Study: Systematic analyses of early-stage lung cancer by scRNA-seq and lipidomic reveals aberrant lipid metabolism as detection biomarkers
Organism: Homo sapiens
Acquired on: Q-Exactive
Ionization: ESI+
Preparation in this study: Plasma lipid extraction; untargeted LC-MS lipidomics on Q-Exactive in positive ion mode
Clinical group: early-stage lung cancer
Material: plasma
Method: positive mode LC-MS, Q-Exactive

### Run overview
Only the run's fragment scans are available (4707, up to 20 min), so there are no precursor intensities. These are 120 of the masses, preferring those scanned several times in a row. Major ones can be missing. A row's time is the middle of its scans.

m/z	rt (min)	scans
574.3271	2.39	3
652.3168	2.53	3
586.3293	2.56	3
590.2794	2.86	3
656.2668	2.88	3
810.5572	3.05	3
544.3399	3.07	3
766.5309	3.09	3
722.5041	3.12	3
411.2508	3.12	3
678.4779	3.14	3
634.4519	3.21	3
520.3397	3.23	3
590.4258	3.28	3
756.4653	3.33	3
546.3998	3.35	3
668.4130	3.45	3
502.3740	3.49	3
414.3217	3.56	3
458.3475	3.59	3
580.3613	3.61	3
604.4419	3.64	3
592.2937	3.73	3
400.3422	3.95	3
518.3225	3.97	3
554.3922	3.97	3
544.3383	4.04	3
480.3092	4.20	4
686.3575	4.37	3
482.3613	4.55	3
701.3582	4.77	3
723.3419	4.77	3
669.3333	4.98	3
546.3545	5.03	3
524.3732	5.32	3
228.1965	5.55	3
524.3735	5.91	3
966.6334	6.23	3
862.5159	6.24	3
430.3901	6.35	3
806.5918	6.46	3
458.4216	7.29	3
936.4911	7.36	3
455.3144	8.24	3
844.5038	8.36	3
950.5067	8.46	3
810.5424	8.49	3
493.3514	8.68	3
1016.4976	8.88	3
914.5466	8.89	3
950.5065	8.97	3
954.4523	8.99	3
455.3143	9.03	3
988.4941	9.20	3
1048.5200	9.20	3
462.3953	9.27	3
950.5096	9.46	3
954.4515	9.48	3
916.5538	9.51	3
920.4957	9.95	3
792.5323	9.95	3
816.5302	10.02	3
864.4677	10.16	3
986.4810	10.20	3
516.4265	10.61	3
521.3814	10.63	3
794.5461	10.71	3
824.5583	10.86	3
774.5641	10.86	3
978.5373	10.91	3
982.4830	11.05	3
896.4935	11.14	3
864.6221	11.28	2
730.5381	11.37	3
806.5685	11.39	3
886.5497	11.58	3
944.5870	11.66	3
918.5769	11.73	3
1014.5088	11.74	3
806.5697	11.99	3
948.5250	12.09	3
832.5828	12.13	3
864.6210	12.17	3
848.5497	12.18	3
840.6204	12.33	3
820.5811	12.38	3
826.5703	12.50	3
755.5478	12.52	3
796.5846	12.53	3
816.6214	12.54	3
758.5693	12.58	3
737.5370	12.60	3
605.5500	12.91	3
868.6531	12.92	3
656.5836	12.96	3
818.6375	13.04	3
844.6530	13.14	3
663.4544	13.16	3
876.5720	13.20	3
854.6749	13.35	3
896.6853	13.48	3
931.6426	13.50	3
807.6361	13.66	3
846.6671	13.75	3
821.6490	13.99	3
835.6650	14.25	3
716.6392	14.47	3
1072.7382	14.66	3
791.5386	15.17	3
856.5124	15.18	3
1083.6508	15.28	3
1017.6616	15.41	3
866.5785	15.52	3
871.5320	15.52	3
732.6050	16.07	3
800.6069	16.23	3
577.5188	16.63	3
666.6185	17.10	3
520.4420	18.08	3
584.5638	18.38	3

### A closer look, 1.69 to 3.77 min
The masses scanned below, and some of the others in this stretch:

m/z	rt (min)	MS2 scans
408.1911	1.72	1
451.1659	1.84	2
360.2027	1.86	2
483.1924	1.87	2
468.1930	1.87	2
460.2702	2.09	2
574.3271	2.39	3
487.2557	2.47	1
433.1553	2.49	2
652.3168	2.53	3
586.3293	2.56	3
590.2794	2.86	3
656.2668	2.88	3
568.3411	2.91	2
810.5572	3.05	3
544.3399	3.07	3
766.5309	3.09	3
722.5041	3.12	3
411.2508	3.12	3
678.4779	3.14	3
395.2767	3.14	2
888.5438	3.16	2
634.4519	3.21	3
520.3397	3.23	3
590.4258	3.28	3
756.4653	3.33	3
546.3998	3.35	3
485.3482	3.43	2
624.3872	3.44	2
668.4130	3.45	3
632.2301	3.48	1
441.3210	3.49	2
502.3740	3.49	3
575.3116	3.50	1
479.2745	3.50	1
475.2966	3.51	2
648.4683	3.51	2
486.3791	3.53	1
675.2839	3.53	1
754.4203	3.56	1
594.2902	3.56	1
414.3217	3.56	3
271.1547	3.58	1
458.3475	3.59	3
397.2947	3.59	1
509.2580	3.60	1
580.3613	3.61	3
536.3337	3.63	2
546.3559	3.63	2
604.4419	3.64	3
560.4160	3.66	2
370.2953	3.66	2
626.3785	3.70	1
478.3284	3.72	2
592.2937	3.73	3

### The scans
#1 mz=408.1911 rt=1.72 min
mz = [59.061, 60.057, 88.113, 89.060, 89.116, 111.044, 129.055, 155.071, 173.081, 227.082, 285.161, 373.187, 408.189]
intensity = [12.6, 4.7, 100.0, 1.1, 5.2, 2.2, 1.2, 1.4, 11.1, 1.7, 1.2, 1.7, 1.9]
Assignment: Formula candidates: C23H26N3O4+, score 0.59. If right, neutral C23H25N3O4, [M+H]+. Under C23H26N3O4+: peaks explained: 173.081 C8H13O4+, 88.113 C5H14N+, 59.061 C2H7N2+.

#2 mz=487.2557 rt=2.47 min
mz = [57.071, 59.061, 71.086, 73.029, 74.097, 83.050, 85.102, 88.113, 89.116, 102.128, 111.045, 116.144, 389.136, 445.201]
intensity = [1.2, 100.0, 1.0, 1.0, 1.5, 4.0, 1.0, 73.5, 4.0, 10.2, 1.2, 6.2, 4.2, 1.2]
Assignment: Small ions: 116.144 C7H18N+, 102.128 C6H16N+, 88.113 C5H14N+, 59.061 C2H7N2+.

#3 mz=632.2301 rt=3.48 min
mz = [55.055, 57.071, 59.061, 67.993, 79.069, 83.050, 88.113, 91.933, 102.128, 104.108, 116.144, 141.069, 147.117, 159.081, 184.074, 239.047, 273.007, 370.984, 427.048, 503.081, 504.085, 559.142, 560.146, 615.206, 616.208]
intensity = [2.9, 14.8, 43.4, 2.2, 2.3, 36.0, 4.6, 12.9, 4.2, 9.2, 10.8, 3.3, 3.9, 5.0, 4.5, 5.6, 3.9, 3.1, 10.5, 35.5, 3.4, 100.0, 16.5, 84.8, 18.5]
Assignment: Precursor loses NH3 to 615.206. Small ions: 116.144 C7H18N+, 104.108 C5H14NO+, 59.061 C2H7N2+, 57.071 C4H9+. Formula candidates: C30H38N3O10S+, score 0.09.

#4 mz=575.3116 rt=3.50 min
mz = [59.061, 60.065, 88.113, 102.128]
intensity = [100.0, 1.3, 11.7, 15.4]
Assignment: Ion formula probably C30H49NaO7P+. This ion alone may not settle the call. Some main peaks are unassigned, so the spectrum may be mixed.

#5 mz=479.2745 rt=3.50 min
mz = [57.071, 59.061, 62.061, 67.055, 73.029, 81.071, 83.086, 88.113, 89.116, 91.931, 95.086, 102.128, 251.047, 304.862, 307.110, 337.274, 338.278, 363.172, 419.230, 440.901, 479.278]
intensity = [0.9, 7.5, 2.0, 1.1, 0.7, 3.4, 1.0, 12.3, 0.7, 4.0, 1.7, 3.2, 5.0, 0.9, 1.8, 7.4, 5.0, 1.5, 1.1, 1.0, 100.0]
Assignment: Small ions: 102.128 C6H16N+, 95.086 C7H11+, 88.113 C5H14N+, 83.086 C6H11+, 81.071 C6H9+, 73.029 C3H5O2+, 67.055 C5H7+, 62.061 C2H8NO+, 59.061 C2H7N2+, 57.071 C4H9+.

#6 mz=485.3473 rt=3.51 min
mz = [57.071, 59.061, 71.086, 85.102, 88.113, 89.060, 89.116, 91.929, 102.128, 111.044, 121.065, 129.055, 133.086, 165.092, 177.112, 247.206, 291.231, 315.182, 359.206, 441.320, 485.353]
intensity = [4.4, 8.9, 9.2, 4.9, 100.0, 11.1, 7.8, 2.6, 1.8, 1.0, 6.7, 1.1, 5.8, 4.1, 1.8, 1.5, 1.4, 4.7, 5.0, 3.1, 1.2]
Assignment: The ion is C27H49O7+. Some main peaks are unassigned, so the spectrum may be mixed.

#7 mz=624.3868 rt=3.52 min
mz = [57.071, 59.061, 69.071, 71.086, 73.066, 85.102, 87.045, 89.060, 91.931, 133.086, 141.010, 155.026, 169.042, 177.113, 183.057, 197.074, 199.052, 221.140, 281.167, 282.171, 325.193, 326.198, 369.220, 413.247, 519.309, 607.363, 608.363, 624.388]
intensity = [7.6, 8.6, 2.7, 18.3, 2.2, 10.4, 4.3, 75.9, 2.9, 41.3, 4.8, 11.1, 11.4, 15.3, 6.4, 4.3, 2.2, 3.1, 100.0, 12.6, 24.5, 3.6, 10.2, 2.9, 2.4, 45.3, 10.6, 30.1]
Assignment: Precursor loses NH3 to 607.363. Small ions: 89.060 C4H9O2+, 85.102 C6H13+, 71.086 C5H11+, 59.061 C2H7N2+, 57.071 C4H9+. Commonly read as 89.060 (polyethylene glycol unit), though other structures fit.

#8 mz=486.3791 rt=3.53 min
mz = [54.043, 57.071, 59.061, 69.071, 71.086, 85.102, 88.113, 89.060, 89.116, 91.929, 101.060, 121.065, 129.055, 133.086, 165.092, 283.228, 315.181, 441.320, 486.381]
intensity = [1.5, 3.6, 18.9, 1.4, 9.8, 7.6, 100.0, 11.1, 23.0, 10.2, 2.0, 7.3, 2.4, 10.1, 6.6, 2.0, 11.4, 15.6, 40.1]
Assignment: Ion formula probably C27H52NO6+.
Fragment ions: 486.381 = C27H52NO6+ precursor | 441.320 = C25H45O6+ loss of C2H7N | 315.181 = C16H27O6+ | 165.092 = C10H13O2+ | 121.065 = C8H9O+ | 85.102 = C6H13+ | 71.086 = C5H11+

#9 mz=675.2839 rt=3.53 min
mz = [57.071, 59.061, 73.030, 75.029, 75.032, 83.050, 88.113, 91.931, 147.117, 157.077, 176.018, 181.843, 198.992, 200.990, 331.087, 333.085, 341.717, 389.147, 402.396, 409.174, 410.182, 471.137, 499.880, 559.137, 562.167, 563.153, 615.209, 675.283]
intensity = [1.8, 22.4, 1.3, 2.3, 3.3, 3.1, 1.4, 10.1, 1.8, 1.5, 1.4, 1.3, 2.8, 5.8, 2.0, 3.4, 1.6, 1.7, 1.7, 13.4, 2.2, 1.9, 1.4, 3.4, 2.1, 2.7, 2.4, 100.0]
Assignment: Ion formula probably C33H50NaO9P2+. This ion alone may not settle the call.

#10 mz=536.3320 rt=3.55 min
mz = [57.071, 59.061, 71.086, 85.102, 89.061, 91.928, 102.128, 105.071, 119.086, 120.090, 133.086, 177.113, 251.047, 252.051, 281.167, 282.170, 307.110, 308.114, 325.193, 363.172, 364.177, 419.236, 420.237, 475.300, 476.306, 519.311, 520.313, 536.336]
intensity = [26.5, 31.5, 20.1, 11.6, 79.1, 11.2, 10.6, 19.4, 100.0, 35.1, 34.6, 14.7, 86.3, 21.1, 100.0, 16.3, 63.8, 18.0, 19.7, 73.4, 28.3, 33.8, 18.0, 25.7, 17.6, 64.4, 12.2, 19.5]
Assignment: Small ions: 119.086 C9H11+, 105.071 C8H9+, 102.128 C6H16N+, 89.061 C4H9O2+, 85.102 C6H13+, 71.086 C5H11+, 59.061 C2H7N2+, 57.071 C4H9+. Commonly read as 89.061 (polyethylene glycol unit), though other structures fit.

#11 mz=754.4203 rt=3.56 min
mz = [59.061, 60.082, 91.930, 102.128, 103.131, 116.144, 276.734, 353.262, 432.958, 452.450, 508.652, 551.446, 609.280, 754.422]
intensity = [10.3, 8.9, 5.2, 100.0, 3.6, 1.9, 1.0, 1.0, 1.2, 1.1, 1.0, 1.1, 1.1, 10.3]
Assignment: Small ions: 102.128 C6H16N+, 60.082 C3H10N+, 59.061 C2H7N2+.

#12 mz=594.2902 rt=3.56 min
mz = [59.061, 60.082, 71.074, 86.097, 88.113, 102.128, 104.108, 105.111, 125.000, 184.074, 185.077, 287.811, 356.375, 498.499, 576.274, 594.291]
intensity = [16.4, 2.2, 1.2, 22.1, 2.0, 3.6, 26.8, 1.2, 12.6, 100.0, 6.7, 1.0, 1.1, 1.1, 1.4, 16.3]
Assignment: Small ions: 104.108 C5H14NO+, 86.097 C5H12N+, 59.061 C2H7N2+. Commonly read as 104.108 (choline), though other structures fit.

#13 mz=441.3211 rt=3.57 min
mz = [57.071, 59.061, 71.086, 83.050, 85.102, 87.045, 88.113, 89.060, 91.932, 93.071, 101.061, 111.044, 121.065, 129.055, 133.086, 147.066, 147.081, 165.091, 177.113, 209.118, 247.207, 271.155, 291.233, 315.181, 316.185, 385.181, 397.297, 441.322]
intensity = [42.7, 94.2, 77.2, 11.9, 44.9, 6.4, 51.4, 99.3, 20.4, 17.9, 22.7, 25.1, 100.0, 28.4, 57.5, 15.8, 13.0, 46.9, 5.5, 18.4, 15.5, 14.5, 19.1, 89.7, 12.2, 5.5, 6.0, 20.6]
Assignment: Tentatively CCCCCCC(C)(C)c1ccc(OCCOCCOCCOCCOCCO)cc1 or a related isomer (C25H44O6, [M+H]+). Likely class: Benzene and substituted derivatives.
Candidates for C25H44O6 [M+H]+, with the chance of each: CCCCCCC(C)(C)c1ccc(OCCOCCOCCOCCOCCO)cc1 19% | CCCCCCCCCc1ccc(OCCOCCOCCOCCOCCO)cc1 13% | something else 68%
Fragment ions: 441.322 = C25H45O6+ precursor | 397.297 = C23H41O5+ loss of C2H4O | 315.181 = C16H27O6+ | 291.233 = C19H31O2+ | 271.155 = C14H23O5+ | 247.207 = C17H27O+ | 209.118 = C12H17O3+ | 165.091 = C10H13O2+ | 147.081 = C10H11O+ | 147.066 = C6H11O4+ | 129.055 = C6H9O3+ | 121.065 = C8H9O+ | 111.044 = C6H7O2+ | 101.061 = C5H9O2+ | 93.071 = C7H9+ | 87.045 = C4H7O2+ | 85.102 = C6H13+ | 83.050 = C5H7O+ | 71.086 = C5H11+ | 57.071 = C4H9+

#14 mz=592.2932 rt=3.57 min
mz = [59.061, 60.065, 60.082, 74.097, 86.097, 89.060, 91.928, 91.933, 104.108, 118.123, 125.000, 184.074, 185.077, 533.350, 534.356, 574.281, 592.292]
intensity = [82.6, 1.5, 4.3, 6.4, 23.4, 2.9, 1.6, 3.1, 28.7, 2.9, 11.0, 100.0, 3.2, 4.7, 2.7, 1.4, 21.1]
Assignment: Small ions: 104.108 C5H14NO+, 86.097 C5H12N+, 74.097 C4H12N+, 59.061 C2H7N2+. Commonly read as 104.108 (choline), though other structures fit.

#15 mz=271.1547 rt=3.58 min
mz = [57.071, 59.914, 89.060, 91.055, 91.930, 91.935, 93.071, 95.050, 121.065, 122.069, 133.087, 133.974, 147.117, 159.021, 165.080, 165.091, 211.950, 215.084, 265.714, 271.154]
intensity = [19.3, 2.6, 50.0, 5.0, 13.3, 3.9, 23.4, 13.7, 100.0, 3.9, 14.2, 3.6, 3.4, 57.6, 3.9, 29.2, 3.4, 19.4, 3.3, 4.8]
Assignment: Tentatively 2-[2-[2-(2-phenoxyethoxy)ethoxy]ethoxy]ethanol, OCCOCCOCCOCCOc1ccccc1 (C14H22O5, [M+H]+). Likely class: Phenol ethers.
Candidates for C14H22O5 [M+H]+, with the chance of each: 2-[2-[2-(2-phenoxyethoxy)ethoxy]ethoxy]ethanol, OCCOCCOCCOCCOc1ccccc1 70% | something else 30%
Fragment ions: 271.154 = C14H23O5+ precursor | 165.091 = C10H13O2+ | 133.087 = C6H13O3+ | 121.065 = C8H9O+ | 95.050 = C6H7O+ | 93.071 = C7H9+ | 91.055 = C7H7+ | 89.060 = C4H9O2+ | 57.071 = C4H9+

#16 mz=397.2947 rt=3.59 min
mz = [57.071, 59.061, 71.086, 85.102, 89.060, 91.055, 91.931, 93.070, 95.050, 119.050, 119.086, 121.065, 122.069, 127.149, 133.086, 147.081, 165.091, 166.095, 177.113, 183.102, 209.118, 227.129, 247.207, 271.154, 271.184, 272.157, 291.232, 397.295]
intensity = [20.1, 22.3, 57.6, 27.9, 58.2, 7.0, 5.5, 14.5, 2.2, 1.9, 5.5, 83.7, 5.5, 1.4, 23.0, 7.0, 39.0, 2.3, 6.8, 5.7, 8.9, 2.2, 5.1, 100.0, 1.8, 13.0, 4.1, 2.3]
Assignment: Likely formula C23H40O5 ([M+H]+, ion C23H41O5+). Likely class: Phenol ethers.
Candidates for C23H40O5 [M+H]+, with the chance of each: CCCCCCC(C)(C)c1ccc(OCCOCCOCCOCCO)cc1 8% | nonoxynol 4, CCCCCCCCCc1ccc(OCCOCCOCCOCCO)cc1 7% | something else 85%
Fragment ions: 397.295 = C23H41O5+ precursor | 291.232 = C19H31O2+ | 271.154 = C14H23O5+ | 247.207 = C17H27O+ | 209.118 = C12H17O3+ | 183.102 = C10H15O3+ | 165.091 = C10H13O2+ | 147.081 = C10H11O+ | 121.065 = C8H9O+ | 119.086 = C9H11+ | 93.070 = C7H9+ | 91.055 = C7H7+ | 85.102 = C6H13+ | 71.086 = C5H11+ | 57.071 = C4H9+

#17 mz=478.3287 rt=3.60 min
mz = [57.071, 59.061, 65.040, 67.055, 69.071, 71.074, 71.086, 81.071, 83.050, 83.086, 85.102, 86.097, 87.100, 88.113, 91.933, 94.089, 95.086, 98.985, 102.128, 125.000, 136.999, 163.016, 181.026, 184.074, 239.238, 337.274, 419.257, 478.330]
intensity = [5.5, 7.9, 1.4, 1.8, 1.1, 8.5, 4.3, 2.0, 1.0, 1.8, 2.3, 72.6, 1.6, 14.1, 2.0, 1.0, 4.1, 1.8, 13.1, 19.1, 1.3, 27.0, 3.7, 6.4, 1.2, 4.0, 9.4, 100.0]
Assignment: Likely the lipid LPC 16:0 (C24H50NO7P, [M+H-H2O]+).
Fragment ions: 478.330 = C24H49NO6P+ precursor | 419.257 = C21H40O6P+ loss of C3H9N | 337.274 = C21H37O3+ | 184.074 = C5H15NO4P+ | 181.026 = C5H10O5P+ | 163.016 = C5H8O4P+ | 125.000 = C2H6O4P+ | 102.128 = C6H16N+ | 95.086 = C7H11+ | 88.113 = C5H14N+ | 86.097 = C5H12N+ | 71.086 = C5H11+ | 57.071 = C4H9+

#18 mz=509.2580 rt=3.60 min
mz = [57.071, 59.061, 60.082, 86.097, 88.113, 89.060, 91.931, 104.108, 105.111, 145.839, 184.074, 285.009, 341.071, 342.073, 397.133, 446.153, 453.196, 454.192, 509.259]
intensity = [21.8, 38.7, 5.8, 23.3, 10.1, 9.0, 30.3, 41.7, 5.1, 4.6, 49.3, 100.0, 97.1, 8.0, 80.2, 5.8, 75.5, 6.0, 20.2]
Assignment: Precursor loses C4H8 to 453.196. Small ions: 104.108 C5H14NO+, 89.060 C4H9O2+, 88.113 C5H14N+, 86.097 C5H12N+, 60.082 C3H10N+, 59.061 C2H7N2+, 57.071 C4H9+. Commonly read as 104.108 (choline), though other structures fit.

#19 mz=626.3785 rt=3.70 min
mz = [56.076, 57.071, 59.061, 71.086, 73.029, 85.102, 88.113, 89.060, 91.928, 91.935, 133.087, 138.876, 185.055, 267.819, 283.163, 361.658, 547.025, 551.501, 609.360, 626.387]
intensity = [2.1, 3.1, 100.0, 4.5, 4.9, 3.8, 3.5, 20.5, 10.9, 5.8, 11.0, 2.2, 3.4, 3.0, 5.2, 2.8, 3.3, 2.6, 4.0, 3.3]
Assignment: Small ions: 89.060 C4H9O2+, 59.061 C2H7N2+. Commonly read as 89.060 (polyethylene glycol unit), though other structures fit.

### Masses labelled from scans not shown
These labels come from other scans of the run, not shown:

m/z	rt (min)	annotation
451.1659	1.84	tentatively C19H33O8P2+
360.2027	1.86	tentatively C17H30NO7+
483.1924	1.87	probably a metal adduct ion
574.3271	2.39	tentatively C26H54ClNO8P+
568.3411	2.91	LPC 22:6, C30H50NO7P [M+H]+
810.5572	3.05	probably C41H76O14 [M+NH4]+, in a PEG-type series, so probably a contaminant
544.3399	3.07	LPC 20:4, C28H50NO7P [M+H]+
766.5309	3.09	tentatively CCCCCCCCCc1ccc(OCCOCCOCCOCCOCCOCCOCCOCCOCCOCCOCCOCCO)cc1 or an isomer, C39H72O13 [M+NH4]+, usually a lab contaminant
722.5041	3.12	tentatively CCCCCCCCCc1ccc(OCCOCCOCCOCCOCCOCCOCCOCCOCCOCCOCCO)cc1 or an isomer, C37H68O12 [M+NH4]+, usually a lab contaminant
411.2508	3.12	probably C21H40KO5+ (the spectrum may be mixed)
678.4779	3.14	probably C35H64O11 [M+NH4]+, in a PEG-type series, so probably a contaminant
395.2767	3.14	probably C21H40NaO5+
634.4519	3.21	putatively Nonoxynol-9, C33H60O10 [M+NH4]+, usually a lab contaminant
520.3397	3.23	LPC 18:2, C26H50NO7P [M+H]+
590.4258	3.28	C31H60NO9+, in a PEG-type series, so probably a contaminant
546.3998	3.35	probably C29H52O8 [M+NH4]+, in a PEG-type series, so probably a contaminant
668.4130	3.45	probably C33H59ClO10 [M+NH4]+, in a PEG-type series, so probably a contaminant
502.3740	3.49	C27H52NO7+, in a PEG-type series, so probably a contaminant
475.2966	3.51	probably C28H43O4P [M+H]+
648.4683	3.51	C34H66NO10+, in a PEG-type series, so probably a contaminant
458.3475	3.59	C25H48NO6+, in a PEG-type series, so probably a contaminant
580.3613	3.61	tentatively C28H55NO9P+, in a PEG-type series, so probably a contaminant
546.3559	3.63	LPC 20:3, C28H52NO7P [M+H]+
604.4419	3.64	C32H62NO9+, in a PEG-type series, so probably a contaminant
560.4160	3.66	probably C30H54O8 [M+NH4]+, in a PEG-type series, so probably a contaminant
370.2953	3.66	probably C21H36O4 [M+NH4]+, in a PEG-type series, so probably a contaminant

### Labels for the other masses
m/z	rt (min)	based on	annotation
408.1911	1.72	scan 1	not assigned
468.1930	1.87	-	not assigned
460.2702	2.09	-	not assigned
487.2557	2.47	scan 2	not assigned
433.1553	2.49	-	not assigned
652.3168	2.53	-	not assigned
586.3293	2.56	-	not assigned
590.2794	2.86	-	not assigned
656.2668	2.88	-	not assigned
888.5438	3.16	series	probably a PEG-type polymer or detergent, in a series 44.026 Da apart in neutral mass
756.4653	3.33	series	probably a PEG-type polymer or detergent, in a series 44.026 Da apart in neutral mass
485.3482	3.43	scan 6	probably C27H49O7+ (the spectrum may be mixed)
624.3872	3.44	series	probably a PEG-type polymer or detergent, in a series 44.026 Da apart in neutral mass
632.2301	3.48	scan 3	not assigned
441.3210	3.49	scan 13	tentatively CCCCCCC(C)(C)c1ccc(OCCOCCOCCOCCOCCO)cc1 or an isomer, C25H44O6 [M+H]+, usually a lab contaminant
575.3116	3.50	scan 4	tentatively C30H49NaO7P+ (the spectrum may be mixed)
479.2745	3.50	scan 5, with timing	probably [M+K]+ of the molecule that gives 441.3210 (tentatively CCCCCCC(C)(C)c1ccc(OCCOCCOCCOCCOCCO)cc1 or an isomer), usually a lab contaminant
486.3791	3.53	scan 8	tentatively C27H52NO6+
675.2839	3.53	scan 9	tentatively C33H50NaO9P2+
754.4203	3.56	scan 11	not assigned
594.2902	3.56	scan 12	not assigned
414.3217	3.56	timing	probably [M+NH4]+ of the molecule that gives 397.2947 (C23H40O5)
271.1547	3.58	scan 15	tentatively 2-[2-[2-(2-phenoxyethoxy)ethoxy]ethoxy]ethanol, C14H22O5 [M+H]+, usually a lab contaminant
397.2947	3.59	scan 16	probably C23H40O5 [M+H]+
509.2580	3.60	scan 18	not assigned
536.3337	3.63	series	probably a PEG-type polymer or detergent, in a series 44.026 Da apart in neutral mass
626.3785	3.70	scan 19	not assigned
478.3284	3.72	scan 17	likely LPC 16:0, C24H50NO7P [M+H-H2O]+
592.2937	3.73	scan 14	not assigned

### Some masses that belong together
- At 3.49 min, 2 masses probably come from one molecule, tentatively CCCCCCC(C)(C)c1ccc(OCCOCCOCCOCCOCCO)cc1 or an isomer (C25H44O6), usually a lab contaminant: 441.3210 [M+H]+ and 479.2745 [M+K]+.
- At 3.59 min, 2 masses probably come from one molecule, C23H40O5: 397.2947 [M+H]+ and 414.3217 [M+NH4]+.